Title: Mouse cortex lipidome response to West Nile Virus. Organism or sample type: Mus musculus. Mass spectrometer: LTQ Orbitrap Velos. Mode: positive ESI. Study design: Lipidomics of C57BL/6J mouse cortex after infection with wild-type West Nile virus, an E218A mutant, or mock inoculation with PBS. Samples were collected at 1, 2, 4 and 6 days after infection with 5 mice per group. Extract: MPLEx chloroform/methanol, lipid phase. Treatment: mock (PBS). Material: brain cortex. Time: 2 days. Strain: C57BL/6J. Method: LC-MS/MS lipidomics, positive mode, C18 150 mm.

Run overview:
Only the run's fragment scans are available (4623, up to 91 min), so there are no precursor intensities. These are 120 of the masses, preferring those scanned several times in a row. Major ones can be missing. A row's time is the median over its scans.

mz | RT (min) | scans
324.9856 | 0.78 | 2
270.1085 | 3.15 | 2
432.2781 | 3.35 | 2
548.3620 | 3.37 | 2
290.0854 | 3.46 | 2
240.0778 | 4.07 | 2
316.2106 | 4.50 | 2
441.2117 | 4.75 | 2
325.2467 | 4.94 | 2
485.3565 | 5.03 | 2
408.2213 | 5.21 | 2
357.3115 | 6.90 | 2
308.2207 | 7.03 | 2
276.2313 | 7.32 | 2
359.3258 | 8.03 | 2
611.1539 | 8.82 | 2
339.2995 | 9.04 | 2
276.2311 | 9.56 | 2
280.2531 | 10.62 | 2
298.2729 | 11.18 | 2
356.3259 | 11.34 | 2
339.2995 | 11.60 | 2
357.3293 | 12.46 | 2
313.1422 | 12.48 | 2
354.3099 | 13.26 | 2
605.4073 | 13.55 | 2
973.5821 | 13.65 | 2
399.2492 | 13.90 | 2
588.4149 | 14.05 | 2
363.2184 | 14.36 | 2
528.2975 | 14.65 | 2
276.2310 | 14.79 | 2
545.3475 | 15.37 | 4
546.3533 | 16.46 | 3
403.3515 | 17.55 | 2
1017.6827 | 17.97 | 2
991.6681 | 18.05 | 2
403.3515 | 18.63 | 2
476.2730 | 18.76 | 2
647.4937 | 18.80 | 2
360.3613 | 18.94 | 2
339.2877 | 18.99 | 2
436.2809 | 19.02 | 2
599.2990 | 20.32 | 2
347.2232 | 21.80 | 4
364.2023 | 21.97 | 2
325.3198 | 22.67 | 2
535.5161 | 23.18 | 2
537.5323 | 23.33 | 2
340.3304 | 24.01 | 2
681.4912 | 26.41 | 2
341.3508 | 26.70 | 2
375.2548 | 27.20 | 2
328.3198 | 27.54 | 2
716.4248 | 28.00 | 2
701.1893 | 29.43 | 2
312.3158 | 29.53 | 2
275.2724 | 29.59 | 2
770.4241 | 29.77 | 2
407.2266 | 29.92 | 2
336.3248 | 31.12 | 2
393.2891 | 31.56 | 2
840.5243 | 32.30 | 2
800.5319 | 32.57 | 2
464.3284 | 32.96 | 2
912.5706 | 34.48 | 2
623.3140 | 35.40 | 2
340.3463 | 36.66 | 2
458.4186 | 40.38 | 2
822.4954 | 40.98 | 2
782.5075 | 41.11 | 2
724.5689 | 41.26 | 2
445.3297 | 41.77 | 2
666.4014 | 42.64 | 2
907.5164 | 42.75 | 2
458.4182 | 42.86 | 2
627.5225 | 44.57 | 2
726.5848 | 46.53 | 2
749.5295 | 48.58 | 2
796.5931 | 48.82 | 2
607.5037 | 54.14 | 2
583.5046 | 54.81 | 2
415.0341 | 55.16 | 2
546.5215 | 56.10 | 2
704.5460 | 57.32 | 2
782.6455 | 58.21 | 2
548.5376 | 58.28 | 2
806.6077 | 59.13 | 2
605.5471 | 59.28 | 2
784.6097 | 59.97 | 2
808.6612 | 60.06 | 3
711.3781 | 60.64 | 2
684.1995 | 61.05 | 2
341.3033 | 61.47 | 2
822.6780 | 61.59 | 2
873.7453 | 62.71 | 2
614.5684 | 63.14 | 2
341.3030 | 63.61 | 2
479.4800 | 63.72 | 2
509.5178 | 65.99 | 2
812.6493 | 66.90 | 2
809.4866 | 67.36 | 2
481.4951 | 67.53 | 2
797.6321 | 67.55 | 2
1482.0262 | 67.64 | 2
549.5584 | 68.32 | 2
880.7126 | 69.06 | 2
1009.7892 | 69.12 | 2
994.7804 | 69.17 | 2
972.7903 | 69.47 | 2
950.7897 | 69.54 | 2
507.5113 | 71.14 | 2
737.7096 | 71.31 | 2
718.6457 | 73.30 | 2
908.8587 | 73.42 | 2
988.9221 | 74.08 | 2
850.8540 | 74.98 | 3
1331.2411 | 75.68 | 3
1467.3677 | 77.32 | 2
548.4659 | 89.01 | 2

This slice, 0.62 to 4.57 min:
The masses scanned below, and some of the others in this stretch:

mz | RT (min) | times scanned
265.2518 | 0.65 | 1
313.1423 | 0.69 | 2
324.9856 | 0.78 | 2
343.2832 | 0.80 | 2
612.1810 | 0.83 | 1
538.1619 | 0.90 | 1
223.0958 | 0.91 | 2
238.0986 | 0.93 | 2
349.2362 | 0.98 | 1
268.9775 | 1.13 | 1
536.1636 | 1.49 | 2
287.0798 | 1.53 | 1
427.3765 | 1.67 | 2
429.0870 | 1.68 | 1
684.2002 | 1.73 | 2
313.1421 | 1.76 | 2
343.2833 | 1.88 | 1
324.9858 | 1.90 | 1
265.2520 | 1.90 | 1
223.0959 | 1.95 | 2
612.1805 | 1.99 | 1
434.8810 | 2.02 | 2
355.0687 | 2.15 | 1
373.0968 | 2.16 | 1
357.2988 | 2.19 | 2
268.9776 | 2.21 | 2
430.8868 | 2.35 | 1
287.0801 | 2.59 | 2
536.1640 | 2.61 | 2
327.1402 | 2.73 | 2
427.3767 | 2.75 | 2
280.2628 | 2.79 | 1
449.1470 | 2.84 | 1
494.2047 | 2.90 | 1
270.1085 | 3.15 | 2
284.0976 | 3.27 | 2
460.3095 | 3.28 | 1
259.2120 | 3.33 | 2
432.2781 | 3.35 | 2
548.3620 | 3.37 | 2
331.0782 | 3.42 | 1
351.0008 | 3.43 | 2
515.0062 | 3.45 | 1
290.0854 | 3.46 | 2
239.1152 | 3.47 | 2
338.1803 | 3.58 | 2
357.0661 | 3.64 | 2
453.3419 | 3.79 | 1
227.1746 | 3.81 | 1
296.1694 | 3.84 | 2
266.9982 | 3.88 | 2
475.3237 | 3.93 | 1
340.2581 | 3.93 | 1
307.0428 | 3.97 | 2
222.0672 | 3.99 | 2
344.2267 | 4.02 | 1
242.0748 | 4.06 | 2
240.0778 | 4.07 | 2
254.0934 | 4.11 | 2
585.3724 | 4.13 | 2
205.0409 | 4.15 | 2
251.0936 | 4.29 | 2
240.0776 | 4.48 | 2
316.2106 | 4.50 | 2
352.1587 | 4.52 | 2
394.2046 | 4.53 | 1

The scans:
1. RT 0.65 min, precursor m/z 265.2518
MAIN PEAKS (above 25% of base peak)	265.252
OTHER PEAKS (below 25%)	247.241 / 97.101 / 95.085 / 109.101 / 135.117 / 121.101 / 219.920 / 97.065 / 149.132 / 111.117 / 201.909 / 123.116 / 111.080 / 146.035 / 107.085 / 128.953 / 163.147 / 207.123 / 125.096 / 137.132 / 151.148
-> Composition C18H33O+; not identified further.
Assigned peaks:
  265.252 precursor
  247.241 C18H31+ (H2O lost)
  163.147 C12H19+
  151.148 C11H19+
  149.132 C11H17+
  137.132 C10H17+
  135.117 C10H15+
  125.096 C8H13O+
  123.116 C9H15+
  121.101 C9H13+
  111.117 C8H15+
  111.080 C7H11O+
  109.101 C8H13+
  107.085 C8H11+
  97.101 C7H13+
  97.065 C6H9O+
  95.085 C7H11+

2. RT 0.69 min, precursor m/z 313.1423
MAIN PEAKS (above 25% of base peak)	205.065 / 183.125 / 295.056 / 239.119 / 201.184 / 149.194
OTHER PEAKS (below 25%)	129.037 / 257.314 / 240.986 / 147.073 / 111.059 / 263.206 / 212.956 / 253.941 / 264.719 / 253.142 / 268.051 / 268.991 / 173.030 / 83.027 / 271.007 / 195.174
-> Tentative composition C19H21O4+. This scan alone may not settle the call.

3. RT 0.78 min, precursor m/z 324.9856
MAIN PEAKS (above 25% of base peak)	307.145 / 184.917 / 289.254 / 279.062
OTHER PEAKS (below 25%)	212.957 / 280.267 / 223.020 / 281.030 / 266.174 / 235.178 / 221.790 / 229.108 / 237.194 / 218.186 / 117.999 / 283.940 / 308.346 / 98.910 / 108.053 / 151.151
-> Likely inorganic or metal-containing ion. This scan alone may not settle the call.

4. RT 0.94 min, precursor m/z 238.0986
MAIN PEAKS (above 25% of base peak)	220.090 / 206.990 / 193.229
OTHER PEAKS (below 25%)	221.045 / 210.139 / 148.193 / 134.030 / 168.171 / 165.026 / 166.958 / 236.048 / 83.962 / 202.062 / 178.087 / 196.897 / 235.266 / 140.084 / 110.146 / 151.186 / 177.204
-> Composition C13H17ClNO+; not identified further. This scan alone may not settle the call. Some main peaks are unassigned, so the spectrum may be mixed.

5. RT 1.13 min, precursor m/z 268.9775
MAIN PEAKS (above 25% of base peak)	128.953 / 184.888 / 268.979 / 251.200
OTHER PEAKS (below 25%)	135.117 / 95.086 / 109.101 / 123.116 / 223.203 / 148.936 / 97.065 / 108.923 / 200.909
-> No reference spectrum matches. Formula: undetermined.

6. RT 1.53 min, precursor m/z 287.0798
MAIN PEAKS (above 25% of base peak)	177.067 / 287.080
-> Tentative composition C9H21O6P2+.
Assigned peaks:
  287.080 precursor
  177.067 C7H14O3P+
Ranked candidates for C9H20O6P2 [M+H]+:
  CCC1(COP(C)(=O)OC)COP(C)(=O)OC1 0.29
  not listed 0.71

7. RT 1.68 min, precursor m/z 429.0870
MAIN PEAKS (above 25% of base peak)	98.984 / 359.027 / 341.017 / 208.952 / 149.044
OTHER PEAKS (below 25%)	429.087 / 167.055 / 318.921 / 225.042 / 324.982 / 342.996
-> Likely siloxane background ion.

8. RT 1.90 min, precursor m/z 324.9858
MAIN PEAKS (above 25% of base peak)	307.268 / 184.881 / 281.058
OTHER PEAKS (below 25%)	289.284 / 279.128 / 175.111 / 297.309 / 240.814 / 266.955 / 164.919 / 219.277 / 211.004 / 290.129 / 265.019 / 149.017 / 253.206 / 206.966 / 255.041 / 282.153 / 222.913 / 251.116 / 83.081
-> Likely inorganic or metal-containing ion. This scan alone may not settle the call.

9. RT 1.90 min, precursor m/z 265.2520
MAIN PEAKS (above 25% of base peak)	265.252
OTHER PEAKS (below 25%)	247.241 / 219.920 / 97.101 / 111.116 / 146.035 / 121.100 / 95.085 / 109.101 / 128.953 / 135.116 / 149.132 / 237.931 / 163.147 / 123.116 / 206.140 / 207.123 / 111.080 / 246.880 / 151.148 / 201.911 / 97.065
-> Composition C18H33O+; not identified further.
Assigned peaks:
  265.252 precursor
  247.241 C18H31+ (H2O lost)
  163.147 C12H19+
  151.148 C11H19+
  149.132 C11H17+
  135.116 C10H15+
  123.116 C9H15+
  121.100 C9H13+
  111.116 C8H15+
  111.080 C7H11O+
  109.101 C8H13+
  97.101 C7H13+
  97.065 C6H9O+
  95.085 C7H11+

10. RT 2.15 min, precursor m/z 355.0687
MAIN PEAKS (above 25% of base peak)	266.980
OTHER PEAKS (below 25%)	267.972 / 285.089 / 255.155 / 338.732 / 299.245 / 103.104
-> Likely siloxane background ion. This scan alone may not settle the call.

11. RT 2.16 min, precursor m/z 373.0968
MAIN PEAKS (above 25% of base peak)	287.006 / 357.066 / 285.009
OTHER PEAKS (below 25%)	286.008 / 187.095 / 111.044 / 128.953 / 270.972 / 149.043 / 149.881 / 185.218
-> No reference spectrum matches. Ranked ion formulas (unconfirmed): C13H17N4O9+ 0.11. By mass alone: 111.044 C6H7O2+.

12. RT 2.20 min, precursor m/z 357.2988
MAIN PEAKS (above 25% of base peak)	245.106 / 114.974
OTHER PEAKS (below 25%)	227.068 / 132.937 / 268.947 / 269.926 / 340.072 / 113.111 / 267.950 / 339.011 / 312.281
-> Tentative composition C21H41O4+. This scan alone may not settle the call. Some main peaks are unassigned, so the spectrum may be mixed.

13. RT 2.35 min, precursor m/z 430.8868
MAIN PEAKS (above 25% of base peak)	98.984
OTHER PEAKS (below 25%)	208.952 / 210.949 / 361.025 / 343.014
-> Likely inorganic or metal-containing ion.

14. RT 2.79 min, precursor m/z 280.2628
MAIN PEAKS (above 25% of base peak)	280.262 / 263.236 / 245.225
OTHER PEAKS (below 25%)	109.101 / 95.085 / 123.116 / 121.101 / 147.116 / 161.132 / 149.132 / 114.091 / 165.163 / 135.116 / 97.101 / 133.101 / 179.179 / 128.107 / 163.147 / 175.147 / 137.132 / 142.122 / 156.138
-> Likely the lipid FA 18:2 amide (C18H33NO, [M+H]+).
Assigned peaks:
  280.262 precursor
  263.236 C18H31O+ (NH3 lost)
  245.225 C18H29+ (H2O + NH3 lost)
  179.179 C13H23+
  165.163 C12H21+
  163.147 C12H19+
  156.138 C9H18NO+
  149.132 C11H17+
  147.116 C11H15+
  142.122 C8H16NO+
  137.132 C10H17+
  135.116 C10H15+
  133.101 C10H13+
  128.107 C7H14NO+
  123.116 C9H15+
  121.101 C9H13+
  114.091 C6H12NO+
  109.101 C8H13+
  97.101 C7H13+
  95.085 C7H11+

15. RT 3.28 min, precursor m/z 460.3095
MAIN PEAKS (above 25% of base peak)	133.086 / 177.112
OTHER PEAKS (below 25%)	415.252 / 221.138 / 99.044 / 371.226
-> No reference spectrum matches. Formula: undetermined. Losses from the precursor: C2H7N to 415.252. By mass alone: 133.086 C6H13O3+. Possible markers: 133.086 (polyethylene glycol unit).

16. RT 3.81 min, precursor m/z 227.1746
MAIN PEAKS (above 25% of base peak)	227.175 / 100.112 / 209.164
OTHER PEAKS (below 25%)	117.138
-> Tentatively 1,8-diazacyclotetradecane-2,7-dione, O=C1CCCCC(=O)NCCCCCCN1 (C12H22N2O2, [M+H]+).
Assigned peaks:
  227.175 precursor
  209.164 C12H21N2O+ (H2O lost)
  100.112 C6H14N+
Ranked candidates for C12H22N2O2 [M+H]+:
  1,8-diazacyclotetradecane-2,7-dione, O=C1CCCCC(=O)NCCCCCCN1 0.64
  not listed 0.36

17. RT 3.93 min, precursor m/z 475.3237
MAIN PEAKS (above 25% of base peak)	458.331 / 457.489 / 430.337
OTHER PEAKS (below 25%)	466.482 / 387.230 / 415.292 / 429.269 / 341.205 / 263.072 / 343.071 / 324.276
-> Composition C24H44N4NaO4+; not identified further. This ion alone may not settle the call.

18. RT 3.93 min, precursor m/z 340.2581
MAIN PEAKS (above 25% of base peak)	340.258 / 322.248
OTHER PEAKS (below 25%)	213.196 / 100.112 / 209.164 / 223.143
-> C18H34N3O3+; most likely C18H33N3O3 as [M+H]+. No structure assigned.
Assigned peaks:
  340.258 precursor
  322.248 C18H32N3O2+ (H2O lost)
  213.196 C12H25N2O+
  209.164 C12H21N2O+
  100.112 C6H14N+
Ranked candidates for C18H33N3O3 [M+H]+:
  O=C1CCCCCNC(=O)CCCCC(=O)NCCCCCCN1 (in silico) 0.18
  O=C1CCCCCNC(=O)CCCCCNC(=O)CCCCCN1 0.16
  not listed 0.66

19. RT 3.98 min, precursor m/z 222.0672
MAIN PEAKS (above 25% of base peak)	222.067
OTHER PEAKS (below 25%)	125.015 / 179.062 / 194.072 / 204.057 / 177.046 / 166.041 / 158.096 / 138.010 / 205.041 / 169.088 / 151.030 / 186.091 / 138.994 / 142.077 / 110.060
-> Composition C12H13ClNO+; not identified further.
Assigned peaks:
  222.067 precursor
  205.041 C12H10ClO+ (NH3 lost)
  204.057 C12H11ClN+ (H2O lost)
  194.072 C11H13ClN+ (CO lost)
  179.062 C11H12Cl+ (HNCO lost)
  177.046 C11H10Cl+ (CH3NO lost)
  166.041 C9H9ClN+ (C3H4O lost)
  158.096 C11H12N+ (CHClO lost)
  151.030 C9H8Cl+ (C3H5NO lost)
  138.010 C7H5ClN+ (C5H8O lost)
  125.015 C7H6Cl+ (C5H7NO lost)

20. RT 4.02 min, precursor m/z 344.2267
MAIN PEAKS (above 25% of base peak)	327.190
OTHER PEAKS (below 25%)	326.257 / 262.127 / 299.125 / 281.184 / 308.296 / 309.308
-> Composition C14H34NO8+; not identified further. This scan alone may not settle the call.

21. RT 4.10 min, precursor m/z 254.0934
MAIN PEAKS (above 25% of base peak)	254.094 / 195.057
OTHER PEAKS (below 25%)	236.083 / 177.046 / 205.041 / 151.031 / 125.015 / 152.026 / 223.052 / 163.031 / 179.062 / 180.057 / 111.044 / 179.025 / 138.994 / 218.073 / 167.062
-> C13H17ClNO2+; most likely C13H16ClNO2 as [M+H]+. No structure assigned.
Assigned peaks:
  254.094 precursor
  236.083 C13H15ClNO+ (H2O lost)
  223.052 C12H12ClO2+ (CH5N lost)
  205.041 C12H10ClO+
  195.057 C11H12ClO+ (C2H5NO lost)
  180.057 C10H11ClN+ (C3H6O2 lost)
  179.062 C11H12Cl+ (C2H5NO2 lost)
  179.025 C10H8ClO+ (C3H9NO lost)
  177.046 C11H10Cl+ (C2H7NO2 lost)
  163.031 C10H8Cl+ (C3H9NO2 lost)
  152.026 C8H7ClN+
  151.031 C9H8Cl+
  138.994 C7H4ClO+
  125.015 C7H6Cl+
  111.044 C6H7O2+
Ranked candidates for C13H16ClNO2 [M+H]+:
  Cyclohexanone, 2-(2-chlorophenyl)-6-hydroxy-2-(methylamino), CNC1(c2ccccc2Cl)CCCC(O)C1=O 0.38
  CNC1(c2ccccc2Cl)CCC(O)CC1=O 0.11
  4-Hydroxyketamine, CNC1(c2ccccc2Cl)CC(O)CCC1=O 0.06
  not listed 0.45

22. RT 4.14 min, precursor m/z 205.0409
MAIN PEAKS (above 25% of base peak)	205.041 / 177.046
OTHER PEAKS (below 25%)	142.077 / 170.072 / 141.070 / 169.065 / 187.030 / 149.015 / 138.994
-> Composition C12H10ClO+; not identified further.
Assigned peaks:
  205.041 precursor
  187.030 C12H8Cl+ (H2O lost)
  177.046 C11H10Cl+ (CO lost)
  170.072 C12H10O+•
  169.065 C12H9O+ (HCl lost)
  142.077 C11H10+•
  141.070 C11H9+ (CHClO lost)
Ranked candidates for C12H9ClO [M+H]+:
  Clc1ccccc1C=Cc1ccco1 (in silico) 0.06
  2-[(E)-2-(4-chlorophenyl)ethenyl]furan, Clc1ccc(C=Cc2ccco2)cc1 0.05
  not listed 0.89

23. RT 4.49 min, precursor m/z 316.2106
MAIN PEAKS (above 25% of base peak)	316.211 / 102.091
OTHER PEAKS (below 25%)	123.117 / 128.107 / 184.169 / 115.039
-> C16H30NO5+; most likely C16H29NO5 as [M+H]+. No structure assigned. Likely class: Fatty Acyls.
Assigned peaks:
  316.211 precursor
  184.169 C11H22NO+
  128.107 C7H14NO+
  123.117 C9H15+
  102.091 C5H12NO+
Ranked candidates for C16H29NO5 [M+H]+:
  COC(=O)CCC(=O)OCCN1C(C)(C)CC(O)CC1(C)C 0.11
  CC1(C)CC(OC(=O)CCCC(=O)O)CC(C)(C)N1CCO (in silico) 0.03
  COC(=O)CCC(=O)OC1CC(C)(C)N(CCO)C(C)(C)C1 (in silico) 0.03
  not listed 0.83

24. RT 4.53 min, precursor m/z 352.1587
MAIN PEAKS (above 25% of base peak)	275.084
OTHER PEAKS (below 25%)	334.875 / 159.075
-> Composition C14H26NO9+; not identified further. This scan alone may not settle the call. Some main peaks are unassigned, so the spectrum may be mixed.

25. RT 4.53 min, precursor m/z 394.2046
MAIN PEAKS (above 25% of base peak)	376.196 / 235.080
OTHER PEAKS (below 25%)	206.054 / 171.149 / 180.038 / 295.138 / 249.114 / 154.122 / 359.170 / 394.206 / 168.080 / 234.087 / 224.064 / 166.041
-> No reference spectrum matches. Ranked ion formulas (unconfirmed): C16H29N5NaO5+ 0.10. Losses from the precursor: H2O to 376.196. By mass alone: 171.149 C9H19N2O+, 154.122 C9H16NO+.

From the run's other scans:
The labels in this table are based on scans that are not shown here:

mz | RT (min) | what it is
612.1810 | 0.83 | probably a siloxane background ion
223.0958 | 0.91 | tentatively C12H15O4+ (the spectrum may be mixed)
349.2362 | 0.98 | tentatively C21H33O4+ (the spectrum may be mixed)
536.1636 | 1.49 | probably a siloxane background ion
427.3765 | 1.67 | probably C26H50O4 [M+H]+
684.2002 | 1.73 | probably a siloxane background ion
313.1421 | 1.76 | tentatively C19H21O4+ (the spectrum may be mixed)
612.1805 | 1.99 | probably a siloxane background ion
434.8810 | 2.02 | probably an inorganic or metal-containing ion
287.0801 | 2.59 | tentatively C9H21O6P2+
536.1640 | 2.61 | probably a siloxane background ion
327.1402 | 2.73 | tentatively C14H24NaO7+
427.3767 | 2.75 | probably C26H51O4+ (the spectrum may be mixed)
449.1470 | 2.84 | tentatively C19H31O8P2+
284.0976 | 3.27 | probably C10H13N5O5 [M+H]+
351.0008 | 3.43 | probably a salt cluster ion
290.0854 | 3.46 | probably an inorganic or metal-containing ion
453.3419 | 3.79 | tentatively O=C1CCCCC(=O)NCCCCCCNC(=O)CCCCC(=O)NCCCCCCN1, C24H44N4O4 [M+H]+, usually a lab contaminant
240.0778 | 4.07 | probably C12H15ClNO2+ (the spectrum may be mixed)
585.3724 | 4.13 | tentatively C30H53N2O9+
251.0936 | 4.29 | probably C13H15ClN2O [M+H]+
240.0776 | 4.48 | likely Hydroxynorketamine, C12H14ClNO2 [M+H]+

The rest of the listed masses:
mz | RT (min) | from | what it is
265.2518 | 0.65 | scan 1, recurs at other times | C18H33O+ (perhaps background, or a peak's tail)
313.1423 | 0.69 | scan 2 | tentatively C19H21O4+
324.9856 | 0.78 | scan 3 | probably an inorganic or metal-containing ion
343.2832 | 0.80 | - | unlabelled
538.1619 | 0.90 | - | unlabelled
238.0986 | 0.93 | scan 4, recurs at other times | probably C13H17ClNO+ (the spectrum may be mixed) (perhaps background, or a peak's tail)
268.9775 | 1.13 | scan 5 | unlabelled
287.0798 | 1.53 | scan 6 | tentatively C9H21O6P2+
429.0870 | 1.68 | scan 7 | probably a siloxane background ion
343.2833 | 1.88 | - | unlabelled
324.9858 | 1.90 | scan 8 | probably an inorganic or metal-containing ion
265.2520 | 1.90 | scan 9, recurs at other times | C18H33O+ (perhaps background, or a peak's tail)
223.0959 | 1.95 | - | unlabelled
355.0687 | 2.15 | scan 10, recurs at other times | probably a siloxane background ion (perhaps background, or a peak's tail)
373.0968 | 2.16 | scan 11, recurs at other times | unlabelled (perhaps background, or a peak's tail)
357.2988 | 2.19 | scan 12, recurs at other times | tentatively C21H41O4+ (the spectrum may be mixed) (perhaps background, or a peak's tail)
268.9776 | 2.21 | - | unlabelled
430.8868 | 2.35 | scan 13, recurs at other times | probably an inorganic or metal-containing ion (perhaps background, or a peak's tail)
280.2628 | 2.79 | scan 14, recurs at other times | likely FA 18:2 amide, C18H33NO [M+H]+ (perhaps background, or a peak's tail)
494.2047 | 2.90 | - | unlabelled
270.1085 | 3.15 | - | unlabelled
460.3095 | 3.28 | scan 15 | unlabelled
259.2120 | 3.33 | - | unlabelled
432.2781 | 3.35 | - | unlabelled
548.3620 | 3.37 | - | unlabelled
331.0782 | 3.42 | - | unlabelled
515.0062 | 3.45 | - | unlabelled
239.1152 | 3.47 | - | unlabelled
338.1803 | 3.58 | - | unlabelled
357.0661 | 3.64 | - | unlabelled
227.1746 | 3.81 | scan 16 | tentatively 1,8-diazacyclotetradecane-2,7-dione, C12H22N2O2 [M+H]+, usually a lab contaminant
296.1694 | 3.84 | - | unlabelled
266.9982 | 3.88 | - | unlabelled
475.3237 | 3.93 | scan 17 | probably C24H44N4NaO4+
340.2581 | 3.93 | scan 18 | probably C18H33N3O3 [M+H]+
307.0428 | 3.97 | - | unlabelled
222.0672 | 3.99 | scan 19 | C12H13ClNO+
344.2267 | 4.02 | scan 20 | probably C14H34NO8+
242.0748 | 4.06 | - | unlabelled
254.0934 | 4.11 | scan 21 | probably C13H16ClNO2 [M+H]+
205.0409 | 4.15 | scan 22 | C12H10ClO+
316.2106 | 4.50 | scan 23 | probably C16H29NO5 [M+H]+
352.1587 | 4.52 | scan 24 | probably C14H26NO9+ (the spectrum may be mixed)
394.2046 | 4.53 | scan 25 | unlabelled